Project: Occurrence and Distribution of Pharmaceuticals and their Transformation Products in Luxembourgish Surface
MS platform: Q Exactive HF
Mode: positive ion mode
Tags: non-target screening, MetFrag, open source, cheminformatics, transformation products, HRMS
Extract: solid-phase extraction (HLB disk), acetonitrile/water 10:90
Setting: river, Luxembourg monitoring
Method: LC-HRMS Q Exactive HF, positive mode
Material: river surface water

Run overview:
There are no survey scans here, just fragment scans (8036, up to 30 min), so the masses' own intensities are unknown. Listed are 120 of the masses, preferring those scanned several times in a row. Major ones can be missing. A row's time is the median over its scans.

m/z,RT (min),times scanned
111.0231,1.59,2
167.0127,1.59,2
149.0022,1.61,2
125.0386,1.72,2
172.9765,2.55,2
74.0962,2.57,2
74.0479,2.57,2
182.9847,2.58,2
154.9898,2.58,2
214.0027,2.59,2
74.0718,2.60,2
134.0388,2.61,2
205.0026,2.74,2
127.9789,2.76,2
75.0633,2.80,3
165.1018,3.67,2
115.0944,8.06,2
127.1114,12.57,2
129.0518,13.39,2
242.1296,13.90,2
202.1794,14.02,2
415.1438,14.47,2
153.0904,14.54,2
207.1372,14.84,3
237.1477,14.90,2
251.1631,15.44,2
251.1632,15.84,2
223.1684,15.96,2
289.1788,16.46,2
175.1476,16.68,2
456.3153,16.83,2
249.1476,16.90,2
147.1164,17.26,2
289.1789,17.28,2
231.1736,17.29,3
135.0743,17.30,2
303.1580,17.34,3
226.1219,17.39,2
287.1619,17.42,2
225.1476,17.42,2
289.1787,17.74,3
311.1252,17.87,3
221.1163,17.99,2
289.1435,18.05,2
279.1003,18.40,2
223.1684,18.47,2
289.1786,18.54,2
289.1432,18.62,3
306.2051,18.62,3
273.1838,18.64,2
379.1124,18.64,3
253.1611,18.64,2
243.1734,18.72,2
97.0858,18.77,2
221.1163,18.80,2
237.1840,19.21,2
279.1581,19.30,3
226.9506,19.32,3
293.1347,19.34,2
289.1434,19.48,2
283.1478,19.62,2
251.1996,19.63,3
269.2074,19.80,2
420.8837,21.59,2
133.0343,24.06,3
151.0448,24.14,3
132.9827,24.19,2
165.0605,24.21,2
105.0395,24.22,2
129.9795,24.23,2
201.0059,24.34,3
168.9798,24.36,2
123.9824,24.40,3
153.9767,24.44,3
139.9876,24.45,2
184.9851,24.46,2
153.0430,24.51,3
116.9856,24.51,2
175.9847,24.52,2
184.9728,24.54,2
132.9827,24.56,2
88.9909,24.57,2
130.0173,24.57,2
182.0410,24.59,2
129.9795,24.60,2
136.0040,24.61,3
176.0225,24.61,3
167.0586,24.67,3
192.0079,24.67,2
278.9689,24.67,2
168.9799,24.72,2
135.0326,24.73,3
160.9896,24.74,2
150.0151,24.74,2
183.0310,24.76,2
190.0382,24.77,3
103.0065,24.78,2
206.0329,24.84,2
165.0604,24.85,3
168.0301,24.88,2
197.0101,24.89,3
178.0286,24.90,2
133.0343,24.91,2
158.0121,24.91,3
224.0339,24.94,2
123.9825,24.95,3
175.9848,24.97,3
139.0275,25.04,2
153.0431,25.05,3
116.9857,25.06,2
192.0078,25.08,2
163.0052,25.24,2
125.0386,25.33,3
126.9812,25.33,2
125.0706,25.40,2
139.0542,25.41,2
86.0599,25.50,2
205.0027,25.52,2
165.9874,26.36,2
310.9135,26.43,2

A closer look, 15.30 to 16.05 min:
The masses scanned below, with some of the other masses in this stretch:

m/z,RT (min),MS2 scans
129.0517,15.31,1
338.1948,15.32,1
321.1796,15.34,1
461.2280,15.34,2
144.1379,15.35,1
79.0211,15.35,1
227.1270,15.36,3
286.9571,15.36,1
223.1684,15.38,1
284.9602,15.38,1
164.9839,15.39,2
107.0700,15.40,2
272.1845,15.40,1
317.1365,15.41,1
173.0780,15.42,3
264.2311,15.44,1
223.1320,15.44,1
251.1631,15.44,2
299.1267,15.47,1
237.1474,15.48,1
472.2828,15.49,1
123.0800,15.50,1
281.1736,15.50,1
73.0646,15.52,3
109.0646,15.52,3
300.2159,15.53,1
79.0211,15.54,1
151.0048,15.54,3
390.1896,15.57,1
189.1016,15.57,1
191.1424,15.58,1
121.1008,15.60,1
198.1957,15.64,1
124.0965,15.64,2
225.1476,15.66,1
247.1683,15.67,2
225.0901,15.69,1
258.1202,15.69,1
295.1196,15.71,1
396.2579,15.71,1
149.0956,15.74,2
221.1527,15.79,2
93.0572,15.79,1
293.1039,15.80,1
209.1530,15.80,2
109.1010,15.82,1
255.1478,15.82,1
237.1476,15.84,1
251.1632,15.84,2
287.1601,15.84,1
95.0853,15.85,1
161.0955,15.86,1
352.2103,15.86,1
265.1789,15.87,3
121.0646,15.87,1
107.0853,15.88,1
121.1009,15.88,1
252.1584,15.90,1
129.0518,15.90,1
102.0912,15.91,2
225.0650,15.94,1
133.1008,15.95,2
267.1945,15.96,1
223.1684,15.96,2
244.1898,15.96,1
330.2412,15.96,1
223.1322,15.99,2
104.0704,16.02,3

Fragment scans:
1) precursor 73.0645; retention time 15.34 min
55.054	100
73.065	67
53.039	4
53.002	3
Likely formula C4H8O ([M+H]+, ion C4H9O+). Estimated probability 0.95. Likely class: Organooxygen compounds.
Annotated peaks:
  55.054 C4H7+ (H2O lost)
  73.065 precursor
Ranked candidates for C4H8O [M+H]+:
  Butanone, CCC(C)=O 0.47
  2-methylpropanal, CC(C)C=O 0.11
  none of these 0.42

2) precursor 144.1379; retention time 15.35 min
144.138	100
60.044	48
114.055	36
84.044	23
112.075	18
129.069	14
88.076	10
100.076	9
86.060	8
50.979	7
Likely formula C8H17NO ([M+H]+, ion C8H18NO+).

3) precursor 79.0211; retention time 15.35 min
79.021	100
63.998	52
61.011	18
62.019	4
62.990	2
Best structure, with high confidence: Dimethyl sulfoxide, C[S+](C)[O-] (C2H6OS, [M+H]+). Estimated probability 0.90.
Annotated peaks:
  61.011 C2H5S+ (H2O lost)
  79.021 precursor
Ranked candidates for C2H6OS [M+H]+:
  Dimethyl sulfoxide, C[S+](C)[O-] 0.90
  none of these 0.10

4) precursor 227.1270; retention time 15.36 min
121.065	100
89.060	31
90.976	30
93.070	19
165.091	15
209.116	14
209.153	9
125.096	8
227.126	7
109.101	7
[M+H]+ of C12H18O4; best candidate, uncertain: 2-[2-(2-phenoxyethoxy)ethoxy]ethanol, OCCOCCOCCOc1ccccc1. Estimated probability 0.57.
Annotated peaks:
  89.060 C4H9O2+
  93.070 C7H9+
  109.101 C8H13+
  121.065 C8H9O+
  125.096 C8H13O+
  165.091 C10H13O2+ (C2H6O2 lost)
  209.116 C12H17O3+ (H2O lost)
  227.126 precursor
Ranked candidates for C12H18O4 [M+H]+:
  2-[2-(2-phenoxyethoxy)ethoxy]ethanol, OCCOCCOCCOc1ccccc1 0.57
  2-[1-(2-phenoxyethoxy)ethoxy]ethanol, CC(OCCO)OCCOc1ccccc1 0.05
  none of these 0.38

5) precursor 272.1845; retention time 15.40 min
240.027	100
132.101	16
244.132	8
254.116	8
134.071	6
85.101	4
Ion formula probably C14H26NO4+. A better scan would help confirm this.

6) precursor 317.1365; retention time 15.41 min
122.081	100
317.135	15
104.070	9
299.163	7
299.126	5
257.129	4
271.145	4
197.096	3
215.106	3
Small ions: 122.081 C4H12NO3+, 104.070 C4H10NO2+. Tentative formulas, best first: C12H22N4O4P+, score 0.62. Top candidate: [M+H]+ of C12H21N4O4P.

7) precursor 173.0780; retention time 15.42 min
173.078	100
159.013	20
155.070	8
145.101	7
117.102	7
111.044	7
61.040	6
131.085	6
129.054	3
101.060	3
Ion formula probably C6H14NaO4+. This spectrum alone may not be enough to confirm it.

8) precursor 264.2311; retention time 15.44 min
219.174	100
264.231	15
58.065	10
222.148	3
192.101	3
Ion formula probably C17H30NO+. Estimated probability 0.57.
Annotated peaks:
  58.065 C3H8N+
  219.174 C15H23O+ (C2H7N lost)
  264.231 precursor

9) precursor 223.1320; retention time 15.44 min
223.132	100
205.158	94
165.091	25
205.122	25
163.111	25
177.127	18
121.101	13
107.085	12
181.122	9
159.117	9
The ion is C13H19O3+. Estimated probability 1.00.
Annotated peaks:
  107.085 C8H11+
  121.101 C9H13+
  159.117 C12H15+ (CH2O2 + H2O lost)
  163.111 C11H15O+ (C2H4O2 lost)
  165.091 C10H13O2+ (C3H6O lost)
  177.127 C12H17O+ (CH2O2 lost)
  181.122 C11H17O2+ (C2H2O lost)
  205.122 C13H17O2+ (H2O lost)
  223.132 precursor

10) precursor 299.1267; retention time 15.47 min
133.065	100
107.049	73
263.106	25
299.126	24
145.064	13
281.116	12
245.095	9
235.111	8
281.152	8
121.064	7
C18H18O4, seen as [M+H]+. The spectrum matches Enterolactone, O=C1OCC(Cc2cccc(O)c2)C1Cc1cccc(O)c1 (MSI level 2). Compound class: Furanoid lignans.
Annotated peaks:
  107.049 C7H7O+ (*Cc1cccc(O)c1)
  121.064 C8H9O+
  133.065 C9H9O+
  145.064 C10H9O+
  235.111 C17H15O+ (CH2O2 + H2O lost)
  245.095 C18H13O+ (3 H2O lost)
  263.106 C18H15O2+ (2 H2O lost)
  281.116 C18H17O3+ (H2O lost)
  299.126 precursor

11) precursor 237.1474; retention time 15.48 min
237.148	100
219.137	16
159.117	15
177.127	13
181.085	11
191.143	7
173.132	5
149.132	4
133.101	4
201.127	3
Likely formula C14H20O3 ([M+H]+, ion C14H21O3+). Estimated probability 0.85.
Annotated peaks:
  133.101 C10H13+
  149.132 C11H17+ (C3H4O3 lost)
  159.117 C12H15+ (C2H6O3 lost)
  173.132 C13H17+ (CH2O2 + H2O lost)
  177.127 C12H17O+ (C2H4O2 lost)
  181.085 C10H13O3+ (C4H8 lost)
  191.143 C13H19O+ (CH2O2 lost)
  201.127 C14H17O+ (2 H2O lost)
  219.137 C14H19O2+ (H2O lost)
  237.148 precursor

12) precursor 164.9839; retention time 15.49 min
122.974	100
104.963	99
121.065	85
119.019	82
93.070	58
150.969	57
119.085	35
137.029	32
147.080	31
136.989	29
Likely iron adduct ion: FeC3H9O4+. A better scan would help confirm this. Estimated probability 0.95.

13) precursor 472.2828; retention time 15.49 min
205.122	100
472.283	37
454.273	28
Likely formula C31H37NO3 ([M+H]+, ion C31H38NO3+). Estimated probability 0.96. Likely class: Benzene and substituted derivatives.
Annotated peaks:
  205.122 C13H17O2+
  454.273 C31H36NO2+ (H2O lost)
  472.283 precursor

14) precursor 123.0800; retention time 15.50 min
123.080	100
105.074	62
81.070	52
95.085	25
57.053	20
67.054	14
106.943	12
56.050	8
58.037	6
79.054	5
The ion is C8H11O+. A better scan would help confirm this.

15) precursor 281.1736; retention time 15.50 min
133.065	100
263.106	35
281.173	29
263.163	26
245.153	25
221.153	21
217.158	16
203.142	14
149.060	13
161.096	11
Likely formula C16H24O4 ([M+H]+, ion C16H25O4+). Estimated probability 0.82.
Annotated peaks:
  133.065 C9H9O+
  149.060 C9H9O2+
  161.096 C11H13O+
  203.142 C14H19O+ (C2H6O3 lost)
  217.158 C15H21O+ (CH2O2 + H2O lost)
  221.153 C14H21O2+ (C2H4O2 lost)
  245.153 C16H21O2+ (2 H2O lost)
  263.163 C16H23O3+ (H2O lost)
  281.173 precursor

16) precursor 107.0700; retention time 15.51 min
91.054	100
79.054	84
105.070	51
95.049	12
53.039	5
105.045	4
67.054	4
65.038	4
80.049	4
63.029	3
The ion is C4H11O3+. A better scan would help confirm this.

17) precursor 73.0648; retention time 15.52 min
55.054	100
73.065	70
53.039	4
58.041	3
Likely formula C4H8O ([M+H]+, ion C4H9O+). Estimated probability 0.95. Likely class: Organooxygen compounds.
Annotated peaks:
  55.054 C4H7+ (H2O lost)
  73.065 precursor
Ranked candidates for C4H8O [M+H]+:
  Butanone, CCC(C)=O 0.47
  2-methylpropanal, CC(C)C=O 0.11
  none of these 0.42

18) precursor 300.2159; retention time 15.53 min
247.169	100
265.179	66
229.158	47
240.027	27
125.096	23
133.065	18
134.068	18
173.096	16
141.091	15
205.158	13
Likely formula C16H26O4 ([M+NH4]+, ion C16H30NO4+). Estimated probability 0.85.
Annotated peaks:
  125.096 C8H13O+
  133.065 C9H9O+
  141.091 C8H13O2+
  205.158 C14H21O+
  229.158 C16H21O+
  247.169 C16H23O2+ (2 H2O + NH3 lost)
  265.179 C16H25O3+ (H2O + NH3 lost)

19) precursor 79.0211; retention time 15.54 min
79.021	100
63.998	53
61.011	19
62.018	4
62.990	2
Best structure, with high confidence: Dimethyl sulfoxide, C[S+](C)[O-] (C2H6OS, [M+H]+). Estimated probability 0.90.
Annotated peaks:
  61.011 C2H5S+ (H2O lost)
  79.021 precursor
Ranked candidates for C2H6OS [M+H]+:
  Dimethyl sulfoxide, C[S+](C)[O-] 0.90
  none of these 0.10

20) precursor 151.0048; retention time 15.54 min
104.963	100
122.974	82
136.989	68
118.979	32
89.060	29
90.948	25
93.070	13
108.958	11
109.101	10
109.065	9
Likely inorganic or metal-containing ion. Estimated probability 0.80.

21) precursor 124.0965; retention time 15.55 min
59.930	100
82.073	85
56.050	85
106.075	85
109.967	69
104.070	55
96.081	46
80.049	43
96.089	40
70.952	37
Ion formula probably C4H14NO3+. This ion alone may not settle the call.

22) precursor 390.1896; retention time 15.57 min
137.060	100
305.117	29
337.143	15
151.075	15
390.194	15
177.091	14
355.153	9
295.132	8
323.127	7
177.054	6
C21H24O6, [M+NH4]+: arctigenin or an isomer (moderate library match). COc1cc(CC2C(=O)OCC2Cc2ccc(OC)c(OC)c2)ccc1O. Class: Furanoid lignans.
Annotated peaks:
  137.060 C8H9O2+
  151.075 C9H11O2+
  177.091 C11H13O2+
  295.132 C19H19O3+
  305.117 C20H17O3+
  323.127 C20H19O4+
  337.143 C21H21O4+ (2 H2O + NH3 lost)
  355.153 C21H23O5+ (H2O + NH3 lost)
  390.194 precursor

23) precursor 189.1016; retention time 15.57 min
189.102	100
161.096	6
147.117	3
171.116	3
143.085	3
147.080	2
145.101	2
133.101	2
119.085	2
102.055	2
Ion formula probably C11H13N2O+.

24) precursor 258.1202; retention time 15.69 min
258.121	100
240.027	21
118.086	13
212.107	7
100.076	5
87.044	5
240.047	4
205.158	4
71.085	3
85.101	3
Small ions: 118.086 C5H12NO2+, 100.076 C5H10NO+, 87.044 C4H7O2+, 85.101 C6H13+, 71.085 C5H11+.

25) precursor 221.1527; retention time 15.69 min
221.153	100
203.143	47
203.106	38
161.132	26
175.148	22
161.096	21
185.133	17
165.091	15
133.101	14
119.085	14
The ion is C14H21O2+. Estimated probability 1.00.
Annotated peaks:
  119.085 C9H11+
  133.101 C10H13+ (C4H8O2 lost)
  161.096 C11H13O+ (C3H8O lost)
  161.132 C12H17+ (C2H4O2 lost)
  165.091 C10H13O2+ (C4H8 lost)
  175.148 C13H19+ (CH2O2 lost)
  185.133 C14H17+ (2 H2O lost)
  203.143 C14H19O+ (H2O lost)
  221.153 precursor

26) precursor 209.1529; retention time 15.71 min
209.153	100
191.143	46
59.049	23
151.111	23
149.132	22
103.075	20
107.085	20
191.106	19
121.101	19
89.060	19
Level 4: C13H21O2+.
Annotated peaks:
  59.049 C3H7O+
  103.075 C5H11O2+
  107.085 C8H11+
  121.101 C9H13+ (C4H8O2 lost)
  149.132 C11H17+ (C2H4O2 lost)
  151.111 C10H15O+ (C3H6O lost)
  191.143 C13H19O+ (H2O lost)
  209.153 precursor

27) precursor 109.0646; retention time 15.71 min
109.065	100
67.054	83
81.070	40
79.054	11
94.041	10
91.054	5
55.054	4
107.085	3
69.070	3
The ion is C7H9O+. Estimated probability 1.00.
Annotated peaks:
  55.054 C4H7+ (C3H2O lost)
  67.054 C5H7+ (C2H2O lost)
  79.054 C6H7+ (CH2O lost)
  81.070 C6H9+ (CO lost)
  91.054 C7H7+ (H2O lost)
  94.041 C6H6O+•
  109.065 precursor

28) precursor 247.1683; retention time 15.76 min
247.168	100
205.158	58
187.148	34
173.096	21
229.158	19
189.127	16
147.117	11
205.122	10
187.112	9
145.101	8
The ion is C16H23O2+. Estimated probability 0.99.
Annotated peaks:
  145.101 C11H13+
  147.117 C11H15+
  173.096 C12H13O+ (C4H10O lost)
  187.112 C13H15O+ (C3H8O lost)
  187.148 C14H19+ (C2H4O2 lost)
  189.127 C13H17O+ (C3H6O lost)
  205.122 C13H17O2+ (C3H6 lost)
  205.158 C14H21O+ (C2H2O lost)
  229.158 C16H21O+ (H2O lost)
  247.168 precursor

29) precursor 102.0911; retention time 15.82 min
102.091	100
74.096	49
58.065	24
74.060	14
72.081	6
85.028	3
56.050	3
The ion is C5H12NO+. Estimated probability 1.00.
Annotated peaks:
  56.050 C3H6N+ (C2H6O lost)
  58.065 C3H8N+ (C2H4O lost)
  72.081 C4H10N+ (CH2O lost)
  74.060 C3H8NO+ (C2H4 lost)
  74.096 C4H12N+ (CO lost)
  102.091 precursor

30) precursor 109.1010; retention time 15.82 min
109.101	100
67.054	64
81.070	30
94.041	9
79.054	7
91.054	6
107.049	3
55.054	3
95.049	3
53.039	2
The ion is C8H13+. Estimated probability 1.00.
Annotated peaks:
  67.054 C5H7+ (C3H6 lost)
  79.054 C6H7+ (C2H6 lost)
  81.070 C6H9+ (C2H4 lost)
  109.101 precursor

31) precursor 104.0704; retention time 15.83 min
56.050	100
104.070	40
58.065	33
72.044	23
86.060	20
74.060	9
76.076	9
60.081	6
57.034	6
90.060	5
The ion is C4H10NO2+. Estimated probability 1.00.
Annotated peaks:
  56.050 C3H6N+ (CH4O2 lost)
  57.034 C3H5O+ (CH5NO lost)
  58.065 C3H8N+ (CH2O2 lost)
  60.081 C3H10N+ (CO2 lost)
  72.044 C3H6NO+ (CH4O lost)
  74.060 C3H8NO+ (CH2O lost)
  76.076 C3H10NO+ (CO lost)
  86.060 C4H8NO+ (H2O lost)
  104.070 precursor

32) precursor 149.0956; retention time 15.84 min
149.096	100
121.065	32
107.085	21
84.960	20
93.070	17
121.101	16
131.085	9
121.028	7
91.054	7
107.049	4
The ion is C10H13O+. Estimated probability 1.00.
Annotated peaks:
  91.054 C7H7+ (C3H6O lost)
  93.070 C7H9+ (C3H4O lost)
  107.049 C7H7O+ (C3H6 lost)
  107.085 C8H11+ (C2H2O lost)
  121.065 C8H9O+ (C2H4 lost)
  121.101 C9H13+ (CO lost)
  131.085 C10H11+ (H2O lost)
  149.096 precursor

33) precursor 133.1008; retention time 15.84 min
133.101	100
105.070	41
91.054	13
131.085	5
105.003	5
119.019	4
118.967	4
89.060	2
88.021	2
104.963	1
The ion is C10H13+. Estimated probability 1.00.
Annotated peaks:
  91.054 C7H7+ (C3H6 lost)
  105.070 C8H9+ (C2H4 lost)
  133.101 precursor

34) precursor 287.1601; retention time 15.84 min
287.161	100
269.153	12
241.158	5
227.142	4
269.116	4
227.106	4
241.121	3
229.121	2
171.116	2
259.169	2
Ion formula probably C16H24NaO3+. This ion alone may not settle the call.

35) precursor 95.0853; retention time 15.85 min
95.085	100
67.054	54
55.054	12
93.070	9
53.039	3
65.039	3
The ion is C7H11+. Estimated probability 1.00.
Annotated peaks:
  53.039 C4H5+ (C3H6 lost)
  55.054 C4H7+ (C3H4 lost)
  65.039 C5H5+ (C2H6 lost)
  67.054 C5H7+ (C2H4 lost)
  95.085 precursor

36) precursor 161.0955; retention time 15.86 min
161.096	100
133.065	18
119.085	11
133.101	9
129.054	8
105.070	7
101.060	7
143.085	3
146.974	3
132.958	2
The ion is C11H13O+. Estimated probability 0.99.
Annotated peaks:
  105.070 C8H9+ (C3H4O lost)
  119.085 C9H11+ (C2H2O lost)
  133.065 C9H9O+ (C2H4 lost)
  133.101 C10H13+ (CO lost)
  143.085 C11H11+ (H2O lost)
  161.096 precursor

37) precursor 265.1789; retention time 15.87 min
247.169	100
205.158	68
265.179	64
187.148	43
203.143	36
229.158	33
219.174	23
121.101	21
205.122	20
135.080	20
Level 3: related to the [M+H]+ ion of 4-hydroxy-2,6,9,9-tetramethylcycloundeca-2,6,10-trien-1-one, CC1=CCC(C)(C)C=CC(=O)C(C)=CC(O)C1, with +CH2O (+30.0106 Da). That gives C16H24O3 ([M+H]+). Treat the relationship as a lead only.
Annotated peaks:
  121.101 C9H13+
  135.080 C9H11O+
  203.143 C14H19O+ (C2H6O2 lost)
  205.122 C13H17O2+ (C3H8O lost)
  205.158 C14H21O+ (C2H4O2 lost)
  219.174 C15H23O+ (CH2O2 lost)
  229.158 C16H21O+ (2 H2O lost)
  247.169 C16H23O2+ (H2O lost)
  265.179 precursor

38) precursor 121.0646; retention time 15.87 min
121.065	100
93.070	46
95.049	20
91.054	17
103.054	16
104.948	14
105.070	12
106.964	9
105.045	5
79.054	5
The ion is C8H9O+. Estimated probability 1.00.
Annotated peaks:
  79.054 C6H7+ (C2H2O lost)
  91.054 C7H7+ (CH2O lost)
  93.070 C7H9+ (CO lost)
  95.049 C6H7O+ (C2H2 lost)
  103.054 C8H7+ (H2O lost)
  121.065 precursor

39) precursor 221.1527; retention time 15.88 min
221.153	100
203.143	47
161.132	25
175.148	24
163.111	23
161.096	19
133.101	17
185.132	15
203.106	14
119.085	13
The ion is C14H21O2+. Estimated probability 1.00.
Annotated peaks:
  119.085 C9H11+
  133.101 C10H13+ (C4H8O2 lost)
  161.096 C11H13O+ (C3H8O lost)
  161.132 C12H17+ (C2H4O2 lost)
  163.111 C11H15O+ (C3H6O lost)
  175.148 C13H19+ (CH2O2 lost)
  185.132 C14H17+ (2 H2O lost)
  203.143 C14H19O+ (H2O lost)
  221.153 precursor

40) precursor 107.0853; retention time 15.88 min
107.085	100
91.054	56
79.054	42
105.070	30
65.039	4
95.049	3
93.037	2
The ion is C8H11+. Estimated probability 1.00.
Annotated peaks:
  65.039 C5H5+ (C3H6 lost)
  79.054 C6H7+ (C2H4 lost)
  91.054 C7H7+ (CH4 lost)
  107.085 precursor
Ranked candidates for C8H12O [M+H-H2O]+:
  2,5-dimethylcyclohexa-2,4-dien-1-ol, CC1=CC=C(C)C(O)C1 0.07
  1,5-dimethylcyclohexa-2,4-dien-1-ol, CC1=CC=CC(C)(O)C1 0.06
  1,4-dimethylcyclohexa-2,4-dien-1-ol, CC1=CCC(C)(O)C=C1 0.05
  none of these 0.82

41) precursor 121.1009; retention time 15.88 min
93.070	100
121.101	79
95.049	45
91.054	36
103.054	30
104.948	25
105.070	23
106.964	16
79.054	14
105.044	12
The ion is C9H13+. Estimated probability 1.00.
Annotated peaks:
  79.054 C6H7+ (C3H6 lost)
  91.054 C7H7+ (C2H6 lost)
  93.070 C7H9+ (C2H4 lost)
  105.070 C8H9+ (CH4 lost)
  121.101 precursor
Ranked candidates for C9H14O [M+H-H2O]+:
  2-methylocta-3,5,7-trien-2-ol, C=CC=CC=CC(C)(C)O 0.06
  nona-3,5,7-trien-2-ol, CC=CC=CC=CC(C)O 0.06
  2,6-dimethylhept-5-en-3-yn-2-ol, CC(C)=CC#CC(C)(C)O 0.04
  none of these 0.84

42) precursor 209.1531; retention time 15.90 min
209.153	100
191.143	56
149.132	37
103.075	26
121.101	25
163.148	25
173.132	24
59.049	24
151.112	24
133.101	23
Likely formula C13H20O2 ([M+H]+, ion C13H21O2+). Estimated probability 0.96.
Annotated peaks:
  59.049 C3H7O+
  103.075 C5H11O2+
  121.101 C9H13+ (C4H8O2 lost)
  133.101 C10H13+ (C3H8O2 lost)
  149.132 C11H17+ (C2H4O2 lost)
  151.112 C10H15O+ (C3H6O lost)
  163.148 C12H19+ (CH2O2 lost)
  173.132 C13H17+ (2 H2O lost)
  191.143 C13H19O+ (H2O lost)
  209.153 precursor
Ranked candidates for C13H20O2 [M+H]+:
  CC(=O)C=CC12OC1(C)CCCC2(C)C 0.17
  hydroxy-beta-ionone, CC(=O)C=CC1=C(C)CC(O)CC1(C)C 0.04
  none of these 0.79

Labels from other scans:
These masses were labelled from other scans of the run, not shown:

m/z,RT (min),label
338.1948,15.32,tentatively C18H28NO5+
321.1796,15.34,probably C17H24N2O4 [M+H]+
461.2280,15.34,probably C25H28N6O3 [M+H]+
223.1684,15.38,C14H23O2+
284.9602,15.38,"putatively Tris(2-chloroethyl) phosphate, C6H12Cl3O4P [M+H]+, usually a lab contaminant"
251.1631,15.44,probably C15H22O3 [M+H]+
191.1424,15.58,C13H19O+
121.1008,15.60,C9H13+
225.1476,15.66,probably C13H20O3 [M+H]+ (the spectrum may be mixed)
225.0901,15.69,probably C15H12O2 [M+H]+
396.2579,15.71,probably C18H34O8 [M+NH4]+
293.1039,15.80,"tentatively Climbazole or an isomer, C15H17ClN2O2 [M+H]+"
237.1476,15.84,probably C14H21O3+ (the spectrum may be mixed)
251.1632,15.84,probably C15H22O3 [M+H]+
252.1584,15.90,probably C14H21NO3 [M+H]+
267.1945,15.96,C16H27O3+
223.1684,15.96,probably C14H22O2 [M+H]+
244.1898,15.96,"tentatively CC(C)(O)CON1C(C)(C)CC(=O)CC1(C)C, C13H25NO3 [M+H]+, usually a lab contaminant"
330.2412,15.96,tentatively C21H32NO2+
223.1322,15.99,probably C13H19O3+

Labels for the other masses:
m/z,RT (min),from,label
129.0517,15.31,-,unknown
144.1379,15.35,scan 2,probably C8H17NO [M+H]+
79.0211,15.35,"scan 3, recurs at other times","Dimethyl sulfoxide, C2H6OS [M+H]+, usually a lab contaminant (perhaps background, or a peak's tail)"
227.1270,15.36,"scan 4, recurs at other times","tentatively 2-[2-(2-phenoxyethoxy)ethoxy]ethanol, C12H18O4 [M+H]+, usually a lab contaminant (perhaps background, or a peak's tail)"
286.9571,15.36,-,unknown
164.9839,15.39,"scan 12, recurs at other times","probably an iron adduct ion (perhaps background, or a peak's tail)"
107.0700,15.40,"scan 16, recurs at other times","probably C4H11O3+ (perhaps background, or a peak's tail)"
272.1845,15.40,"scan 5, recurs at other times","tentatively C14H26NO4+ (perhaps background, or a peak's tail)"
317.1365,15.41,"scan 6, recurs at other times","unknown (perhaps background, or a peak's tail)"
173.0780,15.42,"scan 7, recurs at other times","tentatively C6H14NaO4+ (perhaps background, or a peak's tail)"
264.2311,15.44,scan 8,tentatively C17H30NO+
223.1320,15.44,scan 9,C13H19O3+
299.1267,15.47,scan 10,"putatively Enterolactone, C18H18O4 [M+H]+"
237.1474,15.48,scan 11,probably C14H20O3 [M+H]+
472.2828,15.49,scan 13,probably C31H37NO3 [M+H]+
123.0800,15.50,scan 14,probably C8H11O+
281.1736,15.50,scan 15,probably C16H24O4 [M+H]+
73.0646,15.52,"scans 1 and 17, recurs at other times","probably C4H8O [M+H]+ (perhaps background, or a peak's tail)"
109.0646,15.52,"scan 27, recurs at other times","C7H9O+ (perhaps background, or a peak's tail)"
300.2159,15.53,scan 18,probably C16H26O4 [M+NH4]+
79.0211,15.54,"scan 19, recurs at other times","Dimethyl sulfoxide, C2H6OS [M+H]+, usually a lab contaminant (perhaps background, or a peak's tail)"
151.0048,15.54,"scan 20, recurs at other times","probably an inorganic or metal-containing ion (perhaps background, or a peak's tail)"
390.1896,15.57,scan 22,"tentatively arctigenin or an isomer, C21H24O6 [M+NH4]+"
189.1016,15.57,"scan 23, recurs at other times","tentatively C11H13N2O+ (perhaps background, or a peak's tail)"
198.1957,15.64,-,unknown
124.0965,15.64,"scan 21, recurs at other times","tentatively C4H14NO3+ (perhaps background, or a peak's tail)"
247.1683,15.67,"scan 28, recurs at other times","C16H23O2+ (perhaps background, or a peak's tail)"
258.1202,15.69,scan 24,unknown
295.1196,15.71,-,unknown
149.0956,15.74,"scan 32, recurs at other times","C10H13O+ (perhaps background, or a peak's tail)"
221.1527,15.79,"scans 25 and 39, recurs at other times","C14H21O2+ (perhaps background, or a peak's tail)"
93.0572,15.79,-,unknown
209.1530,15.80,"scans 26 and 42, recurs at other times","probably C13H20O2 [M+H]+ (perhaps background, or a peak's tail)"
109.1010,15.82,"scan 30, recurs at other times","C8H13+ (perhaps background, or a peak's tail)"
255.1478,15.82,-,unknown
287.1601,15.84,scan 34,tentatively C16H24NaO3+
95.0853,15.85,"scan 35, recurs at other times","C7H11+ (perhaps background, or a peak's tail)"
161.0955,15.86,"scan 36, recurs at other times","C11H13O+ (perhaps background, or a peak's tail)"
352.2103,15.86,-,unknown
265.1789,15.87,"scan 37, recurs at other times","probably C16H24O3 [M+H]+ (perhaps background, or a peak's tail)"
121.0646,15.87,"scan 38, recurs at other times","C8H9O+ (perhaps background, or a peak's tail)"
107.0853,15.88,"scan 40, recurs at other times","C8H11+ (perhaps background, or a peak's tail)"
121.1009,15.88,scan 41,C9H13+
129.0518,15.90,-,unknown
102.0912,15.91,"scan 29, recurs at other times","C5H12NO+ (perhaps background, or a peak's tail)"
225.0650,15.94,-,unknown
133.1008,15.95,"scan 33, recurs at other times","C10H13+ (perhaps background, or a peak's tail)"
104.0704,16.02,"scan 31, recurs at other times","C4H10NO2+ (perhaps background, or a peak's tail)"